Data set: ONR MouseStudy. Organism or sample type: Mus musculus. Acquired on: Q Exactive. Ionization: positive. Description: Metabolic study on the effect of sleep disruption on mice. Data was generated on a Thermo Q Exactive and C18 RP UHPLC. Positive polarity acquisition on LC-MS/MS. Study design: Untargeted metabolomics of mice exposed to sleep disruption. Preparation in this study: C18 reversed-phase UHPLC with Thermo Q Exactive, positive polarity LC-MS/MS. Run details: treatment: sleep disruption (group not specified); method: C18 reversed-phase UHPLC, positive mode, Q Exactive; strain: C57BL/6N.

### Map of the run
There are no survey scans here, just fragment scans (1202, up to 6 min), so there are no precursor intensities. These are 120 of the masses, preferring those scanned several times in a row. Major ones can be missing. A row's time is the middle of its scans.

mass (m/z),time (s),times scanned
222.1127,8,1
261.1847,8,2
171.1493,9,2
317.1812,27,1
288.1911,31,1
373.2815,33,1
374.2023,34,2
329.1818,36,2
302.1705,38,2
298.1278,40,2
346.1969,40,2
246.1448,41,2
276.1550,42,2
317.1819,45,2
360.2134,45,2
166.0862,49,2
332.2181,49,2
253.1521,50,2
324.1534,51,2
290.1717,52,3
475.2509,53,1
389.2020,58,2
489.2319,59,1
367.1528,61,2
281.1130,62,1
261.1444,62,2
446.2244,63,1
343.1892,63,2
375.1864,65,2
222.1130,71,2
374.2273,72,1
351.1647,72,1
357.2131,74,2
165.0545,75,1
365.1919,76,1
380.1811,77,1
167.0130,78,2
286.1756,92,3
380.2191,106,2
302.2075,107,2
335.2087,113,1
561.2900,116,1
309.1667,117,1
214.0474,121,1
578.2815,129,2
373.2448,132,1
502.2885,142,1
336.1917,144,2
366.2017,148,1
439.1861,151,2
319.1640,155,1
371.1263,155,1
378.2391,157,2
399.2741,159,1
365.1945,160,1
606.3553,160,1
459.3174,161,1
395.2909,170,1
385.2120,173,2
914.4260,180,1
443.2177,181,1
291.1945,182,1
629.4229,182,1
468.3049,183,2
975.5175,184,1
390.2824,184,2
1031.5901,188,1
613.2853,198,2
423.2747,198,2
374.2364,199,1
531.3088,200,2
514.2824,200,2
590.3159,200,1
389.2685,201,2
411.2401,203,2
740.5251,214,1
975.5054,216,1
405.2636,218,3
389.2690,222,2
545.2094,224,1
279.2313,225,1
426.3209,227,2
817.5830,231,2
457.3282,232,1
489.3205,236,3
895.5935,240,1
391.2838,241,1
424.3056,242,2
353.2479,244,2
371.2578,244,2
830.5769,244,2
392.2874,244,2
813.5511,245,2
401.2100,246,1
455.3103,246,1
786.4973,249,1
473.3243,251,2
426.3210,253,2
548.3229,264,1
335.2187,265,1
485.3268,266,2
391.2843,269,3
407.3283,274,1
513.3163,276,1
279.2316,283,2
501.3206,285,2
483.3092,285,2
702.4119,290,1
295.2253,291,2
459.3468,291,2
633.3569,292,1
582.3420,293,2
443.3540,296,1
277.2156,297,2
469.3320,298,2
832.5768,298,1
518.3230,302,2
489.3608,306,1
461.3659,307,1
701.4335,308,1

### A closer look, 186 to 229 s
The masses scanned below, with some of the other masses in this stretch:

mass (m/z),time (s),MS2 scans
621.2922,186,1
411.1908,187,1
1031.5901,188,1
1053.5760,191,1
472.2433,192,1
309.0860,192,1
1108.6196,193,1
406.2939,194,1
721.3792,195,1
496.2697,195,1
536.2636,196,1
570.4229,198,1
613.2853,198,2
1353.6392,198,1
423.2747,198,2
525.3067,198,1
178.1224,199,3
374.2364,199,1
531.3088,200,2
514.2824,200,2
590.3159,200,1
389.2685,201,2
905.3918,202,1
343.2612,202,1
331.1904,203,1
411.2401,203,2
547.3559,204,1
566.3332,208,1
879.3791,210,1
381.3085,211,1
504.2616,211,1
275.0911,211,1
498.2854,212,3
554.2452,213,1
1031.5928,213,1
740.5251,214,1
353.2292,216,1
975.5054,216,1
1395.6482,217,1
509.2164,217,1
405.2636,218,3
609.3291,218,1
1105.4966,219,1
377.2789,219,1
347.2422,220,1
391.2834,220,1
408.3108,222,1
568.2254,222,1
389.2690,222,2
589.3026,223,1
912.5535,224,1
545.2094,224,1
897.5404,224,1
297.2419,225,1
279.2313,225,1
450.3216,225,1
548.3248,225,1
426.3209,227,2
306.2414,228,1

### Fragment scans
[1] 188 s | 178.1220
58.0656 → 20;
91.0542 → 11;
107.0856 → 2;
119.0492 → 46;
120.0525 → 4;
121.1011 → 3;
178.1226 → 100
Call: Composition C11H16NO+; not identified further. Likely class: Benzene and substituted derivatives.
Ranked candidates for C11H16NO [M]+: (3-formylphenyl)methyl-trimethylazanium, C[N+](C)(C)Cc1cccc(C=O)c1 (34%); (2-formylphenyl)methyl-trimethylazanium, C[N+](C)(C)Cc1ccccc1C=O (27%); trimethyl(phenacyl)azanium, C[N+](C)(C)CC(=O)c1ccccc1 (16%); (4-formylphenyl)methyl-trimethylazanium, C[N+](C)(C)Cc1ccc(C=O)cc1 (4%); other (19%)
Assigned peaks: 58.0656 = C3H8N+; 91.0542 = C7H7+ loss of C4H9NO; 107.0856 = C8H11+ loss of C3H5NO; 119.0492 = C8H7O+ loss of C3H9N; 121.1011 = C9H13+ loss of C2H3NO; 178.1226 = C11H16NO+ precursor

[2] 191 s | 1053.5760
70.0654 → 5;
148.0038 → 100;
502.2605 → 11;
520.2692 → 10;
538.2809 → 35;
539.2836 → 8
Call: Composition C52H90N2NaO14S2+; not identified further. Likely class: Steroids and steroid derivatives.
Ranked candidates for C26H45NO7S [2M+Na]+: taurohyocholic acid, CC(CCC(=O)NCCS(=O)(=O)O)C1CCC2C3C(O)C(O)C4CC(O)CCC4(C)C3CCC12C (13%); Taurocholic acid, CC(CCC(=O)NCCS(=O)(=O)O)C1CCC2C3C(O)CC4CC(O)CCC4(C)C3CC(O)C12C (7%); other (80%)
Assigned peaks: 70.0654 = C4H8N+

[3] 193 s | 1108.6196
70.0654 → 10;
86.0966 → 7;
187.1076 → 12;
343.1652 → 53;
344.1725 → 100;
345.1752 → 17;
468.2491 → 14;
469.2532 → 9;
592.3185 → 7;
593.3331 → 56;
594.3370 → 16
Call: Small ions: 86.0966 C5H12N+, 70.0654 C4H8N+. No confident formula. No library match.

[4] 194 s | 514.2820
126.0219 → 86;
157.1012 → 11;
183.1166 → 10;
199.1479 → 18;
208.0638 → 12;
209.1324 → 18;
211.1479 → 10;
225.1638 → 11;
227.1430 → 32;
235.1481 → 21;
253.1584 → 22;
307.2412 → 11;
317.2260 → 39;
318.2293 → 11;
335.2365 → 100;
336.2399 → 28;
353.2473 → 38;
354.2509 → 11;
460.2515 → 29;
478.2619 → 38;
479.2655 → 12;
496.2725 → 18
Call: Tentatively 7-oxo-taurodeoxycholate, CC(CCC(=O)NCCS(=O)(=O)O)C1CCC2C3C(=O)CC4CC(O)CCC4(C)C3CC(O)C12C (C26H43NO7S, [M+H]+). Likely class: Steroids and steroid derivatives.
Ranked candidates for C26H43NO7S [M+H]+: 7-oxo-taurodeoxycholate, CC(CCC(=O)NCCS(=O)(=O)O)C1CCC2C3C(=O)CC4CC(O)CCC4(C)C3CC(O)C12C (54%); other (46%)
Assigned peaks: 126.0219 = C2H8NO3S+; 157.1012 = C12H13+; 183.1166 = C14H15+; 199.1479 = C15H19+; 208.0638 = C7H14NO4S+; 209.1324 = C16H17+; 211.1479 = C16H19+; 225.1638 = C17H21+; 227.1430 = C16H19O+; 235.1481 = C18H19+; 253.1584 = C18H21O+; 307.2412 = C23H31+; 317.2260 = C24H29+; 335.2365 = C24H31O+; 353.2473 = C24H33O2+; 460.2515 = C26H38NO4S+ loss of 3 H2O; 478.2619 = C26H40NO5S+ loss of 2 H2O; 496.2725 = C26H42NO6S+ loss of H2O

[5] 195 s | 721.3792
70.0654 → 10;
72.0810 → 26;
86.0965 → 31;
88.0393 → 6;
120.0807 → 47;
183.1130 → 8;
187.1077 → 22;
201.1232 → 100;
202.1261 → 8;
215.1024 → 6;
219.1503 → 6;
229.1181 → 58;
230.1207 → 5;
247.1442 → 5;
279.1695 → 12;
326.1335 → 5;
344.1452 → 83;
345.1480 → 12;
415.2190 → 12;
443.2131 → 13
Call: Likely formula C34H52N6O11 ([M+H]+, ion C34H53N6O11+). Likely class: Polypeptides.
Assigned peaks: 70.0654 = C4H8N+; 72.0810 = C4H10N+; 86.0965 = C5H12N+; 88.0393 = C3H6NO2+; 120.0807 = C8H10N+; 183.1130 = C9H15N2O2+; 187.1077 = C8H15N2O3+; 201.1232 = C9H17N2O3+; 215.1024 = C9H15N2O4+; 219.1503 = C13H19N2O+; 229.1181 = C10H17N2O4+; 247.1442 = C14H19N2O2+; 279.1695 = C15H23N2O3+; 443.2131 = C19H31N4O8+

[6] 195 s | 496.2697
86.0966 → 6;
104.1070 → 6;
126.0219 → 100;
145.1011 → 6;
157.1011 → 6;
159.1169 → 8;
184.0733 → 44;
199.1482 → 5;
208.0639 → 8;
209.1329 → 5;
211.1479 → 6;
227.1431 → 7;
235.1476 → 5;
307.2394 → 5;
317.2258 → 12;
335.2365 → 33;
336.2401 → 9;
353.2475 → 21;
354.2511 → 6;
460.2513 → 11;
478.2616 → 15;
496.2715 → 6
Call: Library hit: CC(CCC(=O)NCCS(=O)(=O)O)C1CCC2C3C=CC4CC(=O)CCC4(C)C3CC(O)C12C; C26H41NO6S; [M+H]+.
Assigned peaks: 86.0966 = C5H12N+; 126.0219 = C2H8NO3S+; 145.1011 = C11H13+; 157.1011 = C12H13+; 159.1169 = C12H15+; 199.1482 = C15H19+; 208.0639 = C7H14NO4S+; 209.1329 = C16H17+; 211.1479 = C16H19+; 227.1431 = C16H19O+; 317.2258 = C24H29+; 335.2365 = C24H31O+; 353.2475 = C24H33O2+; 460.2513 = C26H38NO4S+ loss of 2 H2O; 478.2616 = C26H40NO5S+ loss of H2O; 496.2715 = C26H42NO6S+ precursor

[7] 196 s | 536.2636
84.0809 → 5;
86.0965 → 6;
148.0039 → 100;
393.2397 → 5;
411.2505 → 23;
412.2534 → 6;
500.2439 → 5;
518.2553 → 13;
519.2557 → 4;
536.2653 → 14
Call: Appears at about the same time as scan 4, and the two masses fit one molecule, C26H43NO7S, as [M+H]+ there and [M+Na]+ here. So this ion is probably C26H43NNaO7S+.
Assigned peaks: 411.2505 = C24H36NaO4+; 518.2553 = C26H41NNaO6S+ loss of H2O; 536.2653 = C26H43NNaO7S+ precursor

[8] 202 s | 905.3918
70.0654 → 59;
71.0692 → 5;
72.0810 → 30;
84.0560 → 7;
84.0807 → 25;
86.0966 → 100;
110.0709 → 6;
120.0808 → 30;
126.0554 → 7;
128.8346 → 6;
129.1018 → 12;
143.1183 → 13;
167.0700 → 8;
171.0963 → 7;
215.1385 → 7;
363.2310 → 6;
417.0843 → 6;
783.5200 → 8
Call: Small ions: 143.1183 C7H15N2O+, 126.0554 C6H8NO2+, 120.0808 C8H10N+, 110.0709 C5H8N3+, 86.0966 C5H12N+, 84.0807 C5H10N+, 72.0810 C4H10N+, 70.0654 C4H8N+. No confident formula. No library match.

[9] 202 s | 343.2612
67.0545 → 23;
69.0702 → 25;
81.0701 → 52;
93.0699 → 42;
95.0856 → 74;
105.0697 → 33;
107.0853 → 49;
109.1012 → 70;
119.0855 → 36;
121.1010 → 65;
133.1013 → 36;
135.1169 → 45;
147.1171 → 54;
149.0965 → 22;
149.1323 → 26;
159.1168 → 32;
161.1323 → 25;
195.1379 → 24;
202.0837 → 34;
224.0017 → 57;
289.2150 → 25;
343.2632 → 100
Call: Small ions: 161.1323 C12H17+, 159.1168 C12H15+, 149.1323 C11H17+, 149.0965 C10H13O+, 147.1171 C11H15+, 135.1169 C10H15+, 133.1013 C10H13+, 121.1010 C9H13+, 119.0855 C9H11+, 109.1012 C8H13+, 107.0853 C8H11+, 105.0697 C8H9+, 95.0856 C7H11+, 93.0699 C7H9+, 81.0701 C6H9+, 69.0702 C5H9+, 67.0545 C5H7+. No confident formula. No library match.

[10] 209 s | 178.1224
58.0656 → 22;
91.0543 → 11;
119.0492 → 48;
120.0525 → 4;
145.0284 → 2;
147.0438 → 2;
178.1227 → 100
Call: Composition C11H16NO+; not identified further. Likely class: Benzene and substituted derivatives.
Ranked candidates for C11H16NO [M]+: (3-formylphenyl)methyl-trimethylazanium, C[N+](C)(C)Cc1cccc(C=O)c1 (34%); (2-formylphenyl)methyl-trimethylazanium, C[N+](C)(C)Cc1ccccc1C=O (27%); trimethyl(phenacyl)azanium, C[N+](C)(C)CC(=O)c1ccccc1 (16%); (4-formylphenyl)methyl-trimethylazanium, C[N+](C)(C)Cc1ccc(C=O)cc1 (4%); other (19%)
Assigned peaks: 58.0656 = C3H8N+; 91.0543 = C7H7+ loss of C4H9NO; 119.0492 = C8H7O+ loss of C3H9N; 178.1227 = C11H16NO+ precursor

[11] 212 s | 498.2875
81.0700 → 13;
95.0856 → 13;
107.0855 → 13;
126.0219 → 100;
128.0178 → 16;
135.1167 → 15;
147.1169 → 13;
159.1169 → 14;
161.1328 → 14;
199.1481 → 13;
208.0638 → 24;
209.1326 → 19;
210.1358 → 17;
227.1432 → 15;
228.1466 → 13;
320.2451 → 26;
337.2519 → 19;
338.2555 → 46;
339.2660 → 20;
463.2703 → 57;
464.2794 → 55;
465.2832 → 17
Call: Composition C26H44NO6S+; not identified further. Likely class: Steroids and steroid derivatives.
Assigned peaks: 81.0700 = C6H9+; 95.0856 = C7H11+; 107.0855 = C8H11+; 126.0219 = C2H8NO3S+; 135.1167 = C10H15+; 147.1169 = C11H15+; 159.1169 = C12H15+; 161.1328 = C12H17+; 199.1481 = C15H19+; 208.0638 = C7H14NO4S+; 209.1326 = C16H17+; 227.1432 = C16H19O+; 320.2451 = C16H34NO5+; 337.2519 = C24H33O+; 338.2555 = C16H36NO6+

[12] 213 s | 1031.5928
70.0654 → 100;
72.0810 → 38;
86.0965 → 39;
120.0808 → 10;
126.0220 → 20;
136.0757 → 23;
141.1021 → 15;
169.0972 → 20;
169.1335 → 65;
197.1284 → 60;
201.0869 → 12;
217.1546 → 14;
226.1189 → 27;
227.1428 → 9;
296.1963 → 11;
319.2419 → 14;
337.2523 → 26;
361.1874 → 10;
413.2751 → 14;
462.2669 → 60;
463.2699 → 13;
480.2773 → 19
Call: Composition C52H91N2O14S2+; not identified further. This scan alone may not settle the call.
Assigned peaks: 70.0654 = C4H8N+; 72.0810 = C4H10N+; 86.0965 = C5H12N+; 120.0808 = C8H10N+; 126.0220 = C2H8NO3S+; 136.0757 = C8H10NO+; 141.1021 = C7H13N2O+; 169.0972 = C8H13N2O2+; 169.1335 = C9H17N2O+; 197.1284 = C10H17N2O2+; 201.0869 = C8H13N2O4+; 217.1546 = C10H21N2O3+; 226.1189 = C12H18O4+•; 227.1428 = C16H19O+; 413.2751 = C19H41O9+

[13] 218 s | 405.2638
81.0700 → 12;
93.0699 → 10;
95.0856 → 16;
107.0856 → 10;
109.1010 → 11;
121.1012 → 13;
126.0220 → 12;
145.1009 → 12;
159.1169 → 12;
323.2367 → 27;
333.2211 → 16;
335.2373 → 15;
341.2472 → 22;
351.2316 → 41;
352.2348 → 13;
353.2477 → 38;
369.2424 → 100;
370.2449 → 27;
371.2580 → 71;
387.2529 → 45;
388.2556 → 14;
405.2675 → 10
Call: Likely formula C24H36O5 ([M+H]+, ion C24H37O5+). Likely class: Steroids and steroid derivatives.
Ranked candidates for C24H36O5 [M+H]+: 12alpha-hydroxy-3,7-diketocholanic acid, CC(CCC(=O)O)C1CCC2C3C(=O)CC4CC(=O)CCC4(C)C3CC(O)C12C (15%); 3alpha,12alpha-Dihydroxy-6-oxo-5beta-chol-7-en-24-oic Acid, CC(CCC(=O)O)C1CCC2C3=CC(=O)C4CC(O)CCC4(C)C3CC(O)C21C (9%); 6,7-diketolithocholic acid, CC(CCC(=O)O)C1CCC2C3C(=O)C(=O)C4CC(O)CCC4(C)C3CCC12C (4%); 3alpha-Hydroxy-1,7-dioxo-5beta-cholan-24-oic Acid, CC(CCC(=O)O)C1CCC2C3C(=O)CC4CC(O)CC(=O)C4(C)C3CCC12C (4%); 2beta,3beta-Dihydroxy-6-oxo-5alpha-chol-7-en-24-oic acid, CC(CCC(=O)O)C1CCC2C3=CC(=O)C4CC(O)C(O)CC4(C)C3CCC21C (3%); other (65%)
Assigned peaks: 81.0700 = C6H9+; 93.0699 = C7H9+; 95.0856 = C7H11+; 107.0856 = C8H11+; 109.1010 = C8H13+; 121.1012 = C9H13+; 145.1009 = C11H13+; 159.1169 = C12H15+; 323.2367 = C23H31O+; 333.2211 = C24H29O+; 341.2472 = C23H33O2+ loss of CH2O2 + H2O; 351.2316 = C24H31O2+ loss of 3 H2O; 369.2424 = C24H33O3+ loss of 2 H2O; 387.2529 = C24H35O4+ loss of H2O; 405.2675 = C24H37O5+ precursor

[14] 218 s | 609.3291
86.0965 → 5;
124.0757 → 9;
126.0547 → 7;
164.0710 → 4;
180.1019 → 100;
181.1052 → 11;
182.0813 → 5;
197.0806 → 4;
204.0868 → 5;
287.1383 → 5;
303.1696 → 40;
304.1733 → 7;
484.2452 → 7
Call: Likely formula C33H44N4O7 ([M+H]+, ion C33H45N4O7+). Likely class: Tetrapyrroles and derivatives.
Assigned peaks: 86.0965 = C5H12N+; 124.0757 = C7H10NO+; 126.0547 = C6H8NO2+; 164.0710 = C9H10NO2+; 180.1019 = C10H14NO2+; 182.0813 = C9H12NO3+; 197.0806 = C10H13O4+; 204.0868 = C8H14NO5+; 287.1383 = C16H19N2O3+; 303.1696 = C17H23N2O3+; 484.2452 = C26H34N3O6+

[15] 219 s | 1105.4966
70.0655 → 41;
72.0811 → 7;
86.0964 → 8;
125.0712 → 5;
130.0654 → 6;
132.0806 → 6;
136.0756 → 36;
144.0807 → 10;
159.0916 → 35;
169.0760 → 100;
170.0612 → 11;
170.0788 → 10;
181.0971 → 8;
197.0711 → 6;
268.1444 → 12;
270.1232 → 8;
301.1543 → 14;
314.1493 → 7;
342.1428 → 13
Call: Small ions: 159.0916 C10H11N2+, 144.0807 C10H10N+, 132.0806 C9H10N+, 130.0654 C9H8N+, 125.0712 C6H9N2O+, 86.0964 C5H12N+, 72.0811 C4H10N+, 70.0655 C4H8N+. No confident formula. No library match.

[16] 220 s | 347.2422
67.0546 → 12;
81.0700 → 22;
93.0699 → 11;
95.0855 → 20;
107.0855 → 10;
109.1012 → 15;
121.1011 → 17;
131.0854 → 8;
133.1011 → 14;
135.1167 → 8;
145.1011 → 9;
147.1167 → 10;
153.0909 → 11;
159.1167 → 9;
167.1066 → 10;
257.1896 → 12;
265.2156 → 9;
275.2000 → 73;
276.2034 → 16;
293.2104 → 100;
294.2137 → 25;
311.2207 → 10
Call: Likely formula C18H34O6 ([M+H]+, ion C18H35O6+). Likely class: Fatty Acyls.
Assigned peaks: 67.0546 = C5H7+; 81.0700 = C6H9+; 93.0699 = C7H9+; 95.0855 = C7H11+; 107.0855 = C8H11+; 109.1012 = C8H13+; 121.1011 = C9H13+; 131.0854 = C10H11+; 133.1011 = C10H13+; 135.1167 = C10H15+; 145.1011 = C11H13+; 147.1167 = C11H15+; 153.0909 = C9H13O2+; 159.1167 = C12H15+; 167.1066 = C10H15O2+; 257.1896 = C18H25O+; 265.2156 = C17H29O2+; 275.2000 = C18H27O2+; 293.2104 = C18H29O3+ loss of 3 H2O; 311.2207 = C18H31O4+ loss of 2 H2O

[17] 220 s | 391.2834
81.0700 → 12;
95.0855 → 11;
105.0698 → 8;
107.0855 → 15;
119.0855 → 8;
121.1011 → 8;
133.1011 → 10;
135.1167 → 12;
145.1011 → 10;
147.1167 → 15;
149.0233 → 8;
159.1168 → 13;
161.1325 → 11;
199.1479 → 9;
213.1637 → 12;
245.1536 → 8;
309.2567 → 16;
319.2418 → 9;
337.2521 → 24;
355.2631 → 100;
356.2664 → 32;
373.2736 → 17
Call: [M+H]+ of C24H38O4; probably 12-Ketolithocholic acid, CC(CCC(=O)O)C1CCC2C3CCC4CC(O)CCC4(C)C3CC(=O)C12C or a near isomer. Likely class: Steroids and steroid derivatives.
Ranked candidates for C24H38O4 [M+H]+: 12-Ketolithocholic acid, CC(CCC(=O)O)C1CCC2C3CCC4CC(O)CCC4(C)C3CC(=O)C12C (29%); CC(CCC(=O)O)C1CCC2C3CCC4CCCCC4(C)C3C(=O)C(O)C12C (7%); 3beta-Hydroxy-11-oxo-5beta-cholan-24-oic Acid, CC(CCC(=O)O)C1CCC2C3CCC4CC(O)CCC4(C)C3C(=O)CC12C (4%); 3a,7k-chenodeoxy-cholic-acid, CC(CCC(=O)O)C1CCC2C3C(=O)CC4CC(O)CCC4(C)C3CCC12C (4%); 7beta-Hydroxy-12-oxo-5beta-cholan-24-oic Acid, CC(CCC(=O)O)C1CCC2C3C(O)CC4CCCCC4(C)C3CC(=O)C12C (4%); other (52%)
Assigned peaks: 81.0700 = C6H9+; 95.0855 = C7H11+; 105.0698 = C8H9+; 107.0855 = C8H11+; 119.0855 = C9H11+; 121.1011 = C9H13+; 133.1011 = C10H13+; 135.1167 = C10H15+; 145.1011 = C11H13+; 147.1167 = C11H15+; 149.0233 = C8H5O3+; 159.1168 = C12H15+; 161.1325 = C12H17+; 199.1479 = C15H19+; 213.1637 = C16H21+; 245.1536 = C16H21O2+; 309.2567 = C23H33+; 319.2418 = C24H31+; 337.2521 = C24H33O+ loss of 3 H2O; 355.2631 = C24H35O2+ loss of 2 H2O; 373.2736 = C24H37O3+ loss of H2O

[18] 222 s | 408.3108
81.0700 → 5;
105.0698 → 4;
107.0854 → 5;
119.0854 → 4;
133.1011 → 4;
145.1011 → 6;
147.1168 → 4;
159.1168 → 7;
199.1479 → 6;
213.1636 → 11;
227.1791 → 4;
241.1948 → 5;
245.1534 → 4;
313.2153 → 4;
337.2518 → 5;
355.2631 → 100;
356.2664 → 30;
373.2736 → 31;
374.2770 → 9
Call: Elutes with scan 17, and together they fit one molecule, C24H38O4, as [M+H]+ there and [M+NH4]+ here. Without that clue: [M+NH4]+ of C24H38O4; a weak lead is 7alpha-hydroxy-3-oxo-5beta-cholan-24-oate, CC(CCC(=O)O)C1CCC2C3C(O)CC4CC(=O)CCC4(C)C3CCC12C or something close to it. Likely class: Steroids and steroid derivatives.
Assigned peaks: 81.0700 = C6H9+; 105.0698 = C8H9+; 107.0854 = C8H11+; 119.0854 = C9H11+; 133.1011 = C10H13+; 145.1011 = C11H13+; 147.1168 = C11H15+; 159.1168 = C12H15+; 199.1479 = C15H19+; 213.1636 = C16H21+; 313.2153 = C21H29O2+; 337.2518 = C24H33O+; 355.2631 = C24H35O2+ loss of 2 H2O + NH3; 373.2736 = C24H37O3+ loss of H2O + NH3

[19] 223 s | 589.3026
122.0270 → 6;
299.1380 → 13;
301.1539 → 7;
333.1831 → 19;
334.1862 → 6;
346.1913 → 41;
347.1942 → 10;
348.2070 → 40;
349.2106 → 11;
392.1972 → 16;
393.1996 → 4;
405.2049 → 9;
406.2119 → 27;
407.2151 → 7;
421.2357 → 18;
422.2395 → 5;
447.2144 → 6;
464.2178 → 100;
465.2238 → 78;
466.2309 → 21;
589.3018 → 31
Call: Likely formula C33H40N4O6 ([M+H]+, ion C33H41N4O6+). Likely class: Tetrapyrroles and derivatives.
Ranked candidates for C33H40N4O6 [M+H]+: CC=C1C(=CC2=NC(=Cc3[nH]c(CC4NC(=O)C(CC)=C4C)c(C)c3CCC(=O)O)C(CCC(=O)O)=C2C)NC(=O)C1C (in silico) (10%); other (90%)
Assigned peaks: 299.1380 = C17H19N2O3+; 301.1539 = C17H21N2O3+; 346.1913 = C22H24N3O+; 348.2070 = C22H26N3O+; 392.1972 = C23H26N3O3+; 405.2049 = C26H29O4+; 406.2119 = C24H28N3O3+; 447.2144 = C28H31O5+; 464.2178 = C26H30N3O5+; 465.2238 = C26H31N3O5+•; 466.2309 = C26H32N3O5+; 589.3018 = C33H41N4O6+ precursor

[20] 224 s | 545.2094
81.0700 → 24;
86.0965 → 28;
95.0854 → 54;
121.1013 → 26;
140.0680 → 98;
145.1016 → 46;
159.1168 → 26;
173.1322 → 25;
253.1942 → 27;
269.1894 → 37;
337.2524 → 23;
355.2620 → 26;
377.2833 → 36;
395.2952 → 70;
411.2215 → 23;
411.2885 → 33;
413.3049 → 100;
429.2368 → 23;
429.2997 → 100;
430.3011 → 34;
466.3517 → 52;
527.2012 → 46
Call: Mass differences fit H2O to 527.2012. Small ions: 173.1322 C13H17+, 159.1168 C12H15+, 145.1016 C11H13+, 121.1013 C9H13+, 95.0854 C7H11+, 86.0965 C5H12N+, 81.0700 C6H9+. No confident formula. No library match.

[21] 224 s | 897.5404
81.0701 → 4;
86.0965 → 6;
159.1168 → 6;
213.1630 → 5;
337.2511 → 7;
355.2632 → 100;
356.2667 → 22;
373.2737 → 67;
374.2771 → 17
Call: Tentative composition C48H78N2NaO12+. This ion alone may not settle the call.
Assigned peaks: 81.0701 = C6H9+; 86.0965 = C5H12N+; 159.1168 = C12H15+; 213.1630 = C16H21+; 355.2632 = C24H35O2+; 373.2737 = C24H37O3+

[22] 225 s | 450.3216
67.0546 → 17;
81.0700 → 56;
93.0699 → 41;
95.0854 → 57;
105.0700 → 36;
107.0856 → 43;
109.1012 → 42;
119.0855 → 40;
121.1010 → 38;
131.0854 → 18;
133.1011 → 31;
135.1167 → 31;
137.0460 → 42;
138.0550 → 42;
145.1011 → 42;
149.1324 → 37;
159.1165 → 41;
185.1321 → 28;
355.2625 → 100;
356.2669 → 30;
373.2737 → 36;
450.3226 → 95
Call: Tentative composition C26H44NO5+.
Assigned peaks: 67.0546 = C5H7+; 81.0700 = C6H9+; 93.0699 = C7H9+; 95.0854 = C7H11+; 105.0700 = C8H9+; 107.0856 = C8H11+; 109.1012 = C8H13+; 119.0855 = C9H11+; 121.1010 = C9H13+; 131.0854 = C10H11+; 133.1011 = C10H13+; 135.1167 = C10H15+; 145.1011 = C11H13+; 149.1324 = C11H17+; 159.1165 = C12H15+; 185.1321 = C14H17+; 355.2625 = C24H35O2+; 373.2737 = C24H37O3+ loss of C2H7NO2; 450.3226 = C26H44NO5+ precursor

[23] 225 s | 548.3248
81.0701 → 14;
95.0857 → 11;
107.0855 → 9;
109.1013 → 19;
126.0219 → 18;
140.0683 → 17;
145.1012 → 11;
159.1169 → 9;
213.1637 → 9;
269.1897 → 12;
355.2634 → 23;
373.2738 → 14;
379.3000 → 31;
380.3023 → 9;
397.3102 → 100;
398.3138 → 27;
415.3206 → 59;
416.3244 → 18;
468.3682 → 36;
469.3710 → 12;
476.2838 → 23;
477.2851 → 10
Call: Tentative composition C27H50NO8S+.

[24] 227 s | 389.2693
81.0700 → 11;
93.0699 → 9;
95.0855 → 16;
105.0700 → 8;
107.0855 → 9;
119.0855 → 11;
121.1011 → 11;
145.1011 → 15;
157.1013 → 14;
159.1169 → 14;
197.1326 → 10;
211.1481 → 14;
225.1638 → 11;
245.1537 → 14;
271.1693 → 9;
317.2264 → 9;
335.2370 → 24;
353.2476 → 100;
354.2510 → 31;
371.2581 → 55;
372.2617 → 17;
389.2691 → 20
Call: Composition C24H37O4+; not identified further. Likely class: Steroids and steroid derivatives.
Assigned peaks: 81.0700 = C6H9+; 93.0699 = C7H9+; 95.0855 = C7H11+; 105.0700 = C8H9+; 107.0855 = C8H11+; 119.0855 = C9H11+; 121.1011 = C9H13+; 145.1011 = C11H13+; 157.1013 = C12H13+; 159.1169 = C12H15+; 197.1326 = C15H17+; 211.1481 = C16H19+; 225.1638 = C17H21+; 245.1537 = C16H21O2+; 271.1693 = C18H23O2+; 317.2264 = C24H29+; 335.2370 = C24H31O+ loss of 3 H2O; 353.2476 = C24H33O2+ loss of 2 H2O; 371.2581 = C24H35O3+ loss of H2O; 389.2691 = C24H37O4+ precursor

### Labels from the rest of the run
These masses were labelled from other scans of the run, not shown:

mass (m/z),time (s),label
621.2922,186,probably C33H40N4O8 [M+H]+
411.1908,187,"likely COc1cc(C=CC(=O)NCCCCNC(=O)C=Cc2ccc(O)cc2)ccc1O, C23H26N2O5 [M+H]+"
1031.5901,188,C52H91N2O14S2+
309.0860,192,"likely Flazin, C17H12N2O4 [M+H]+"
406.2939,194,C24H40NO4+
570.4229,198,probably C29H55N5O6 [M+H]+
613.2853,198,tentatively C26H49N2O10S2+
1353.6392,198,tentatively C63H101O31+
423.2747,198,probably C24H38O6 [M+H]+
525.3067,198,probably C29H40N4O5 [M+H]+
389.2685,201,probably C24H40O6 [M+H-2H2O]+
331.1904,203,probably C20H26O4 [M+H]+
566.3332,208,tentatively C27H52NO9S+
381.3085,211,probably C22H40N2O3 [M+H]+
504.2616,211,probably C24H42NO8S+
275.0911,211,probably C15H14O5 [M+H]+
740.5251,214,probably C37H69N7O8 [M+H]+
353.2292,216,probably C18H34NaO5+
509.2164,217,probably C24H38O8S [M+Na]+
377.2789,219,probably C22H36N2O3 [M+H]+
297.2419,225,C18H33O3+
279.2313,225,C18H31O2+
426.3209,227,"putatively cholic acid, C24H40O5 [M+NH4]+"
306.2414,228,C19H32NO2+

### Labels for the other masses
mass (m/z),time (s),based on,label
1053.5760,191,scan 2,C52H90N2NaO14S2+
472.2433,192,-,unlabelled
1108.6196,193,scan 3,unlabelled
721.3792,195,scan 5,probably C34H52N6O11 [M+H]+
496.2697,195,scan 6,"putatively CC(CCC(=O)NCCS(=O)(=O)O)C1CCC2C3C=CC4CC(=O)CCC4(C)C3CC(O)C12C, C26H41NO6S [M+H]+"
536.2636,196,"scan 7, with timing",probably [M+Na]+ of the molecule that gives 514.2824 (tentatively 7-oxo-taurodeoxycholate)
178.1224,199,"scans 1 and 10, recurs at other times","C11H16NO+ (perhaps background, or a peak's tail)"
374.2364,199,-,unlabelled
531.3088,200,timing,probably [M+NH4]+ of the molecule that gives 514.2824 (tentatively 7-oxo-taurodeoxycholate)
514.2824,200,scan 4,"tentatively 7-oxo-taurodeoxycholate, C26H43NO7S [M+H]+"
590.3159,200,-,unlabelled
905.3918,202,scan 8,unlabelled
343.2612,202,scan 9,unlabelled
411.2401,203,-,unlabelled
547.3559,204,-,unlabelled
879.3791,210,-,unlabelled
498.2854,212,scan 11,C26H44NO6S+
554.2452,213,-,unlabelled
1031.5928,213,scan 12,probably C52H91N2O14S2+
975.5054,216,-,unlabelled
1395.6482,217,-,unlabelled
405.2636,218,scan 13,probably C24H36O5 [M+H]+
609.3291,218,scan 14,probably C33H44N4O7 [M+H]+
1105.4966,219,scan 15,unlabelled
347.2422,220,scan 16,probably C18H34O6 [M+H]+
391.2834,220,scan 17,"likely 12-Ketolithocholic acid or an isomer, C24H38O4 [M+H]+"
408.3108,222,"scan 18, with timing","tentatively 7alpha-hydroxy-3-oxo-5beta-cholan-24-oate or an isomer, C24H38O4 [M+NH4]+, though it may just be [M+NH4]+ of the molecule that gives 391.2834 (likely 12-Ketolithocholic acid or an isomer)"
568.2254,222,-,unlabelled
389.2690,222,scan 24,C24H37O4+
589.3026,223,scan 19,probably C33H40N4O6 [M+H]+
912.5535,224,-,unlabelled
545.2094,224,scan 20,unlabelled
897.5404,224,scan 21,tentatively C48H78N2NaO12+
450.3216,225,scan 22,tentatively C26H44NO5+
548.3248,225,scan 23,tentatively C27H50NO8S+

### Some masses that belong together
- At 200 s, 3 masses probably come from one molecule, tentatively 7-oxo-taurodeoxycholate (C26H43NO7S): 514.2824 [M+H]+, 536.2636 [M+Na]+ and 531.3088 [M+NH4]+.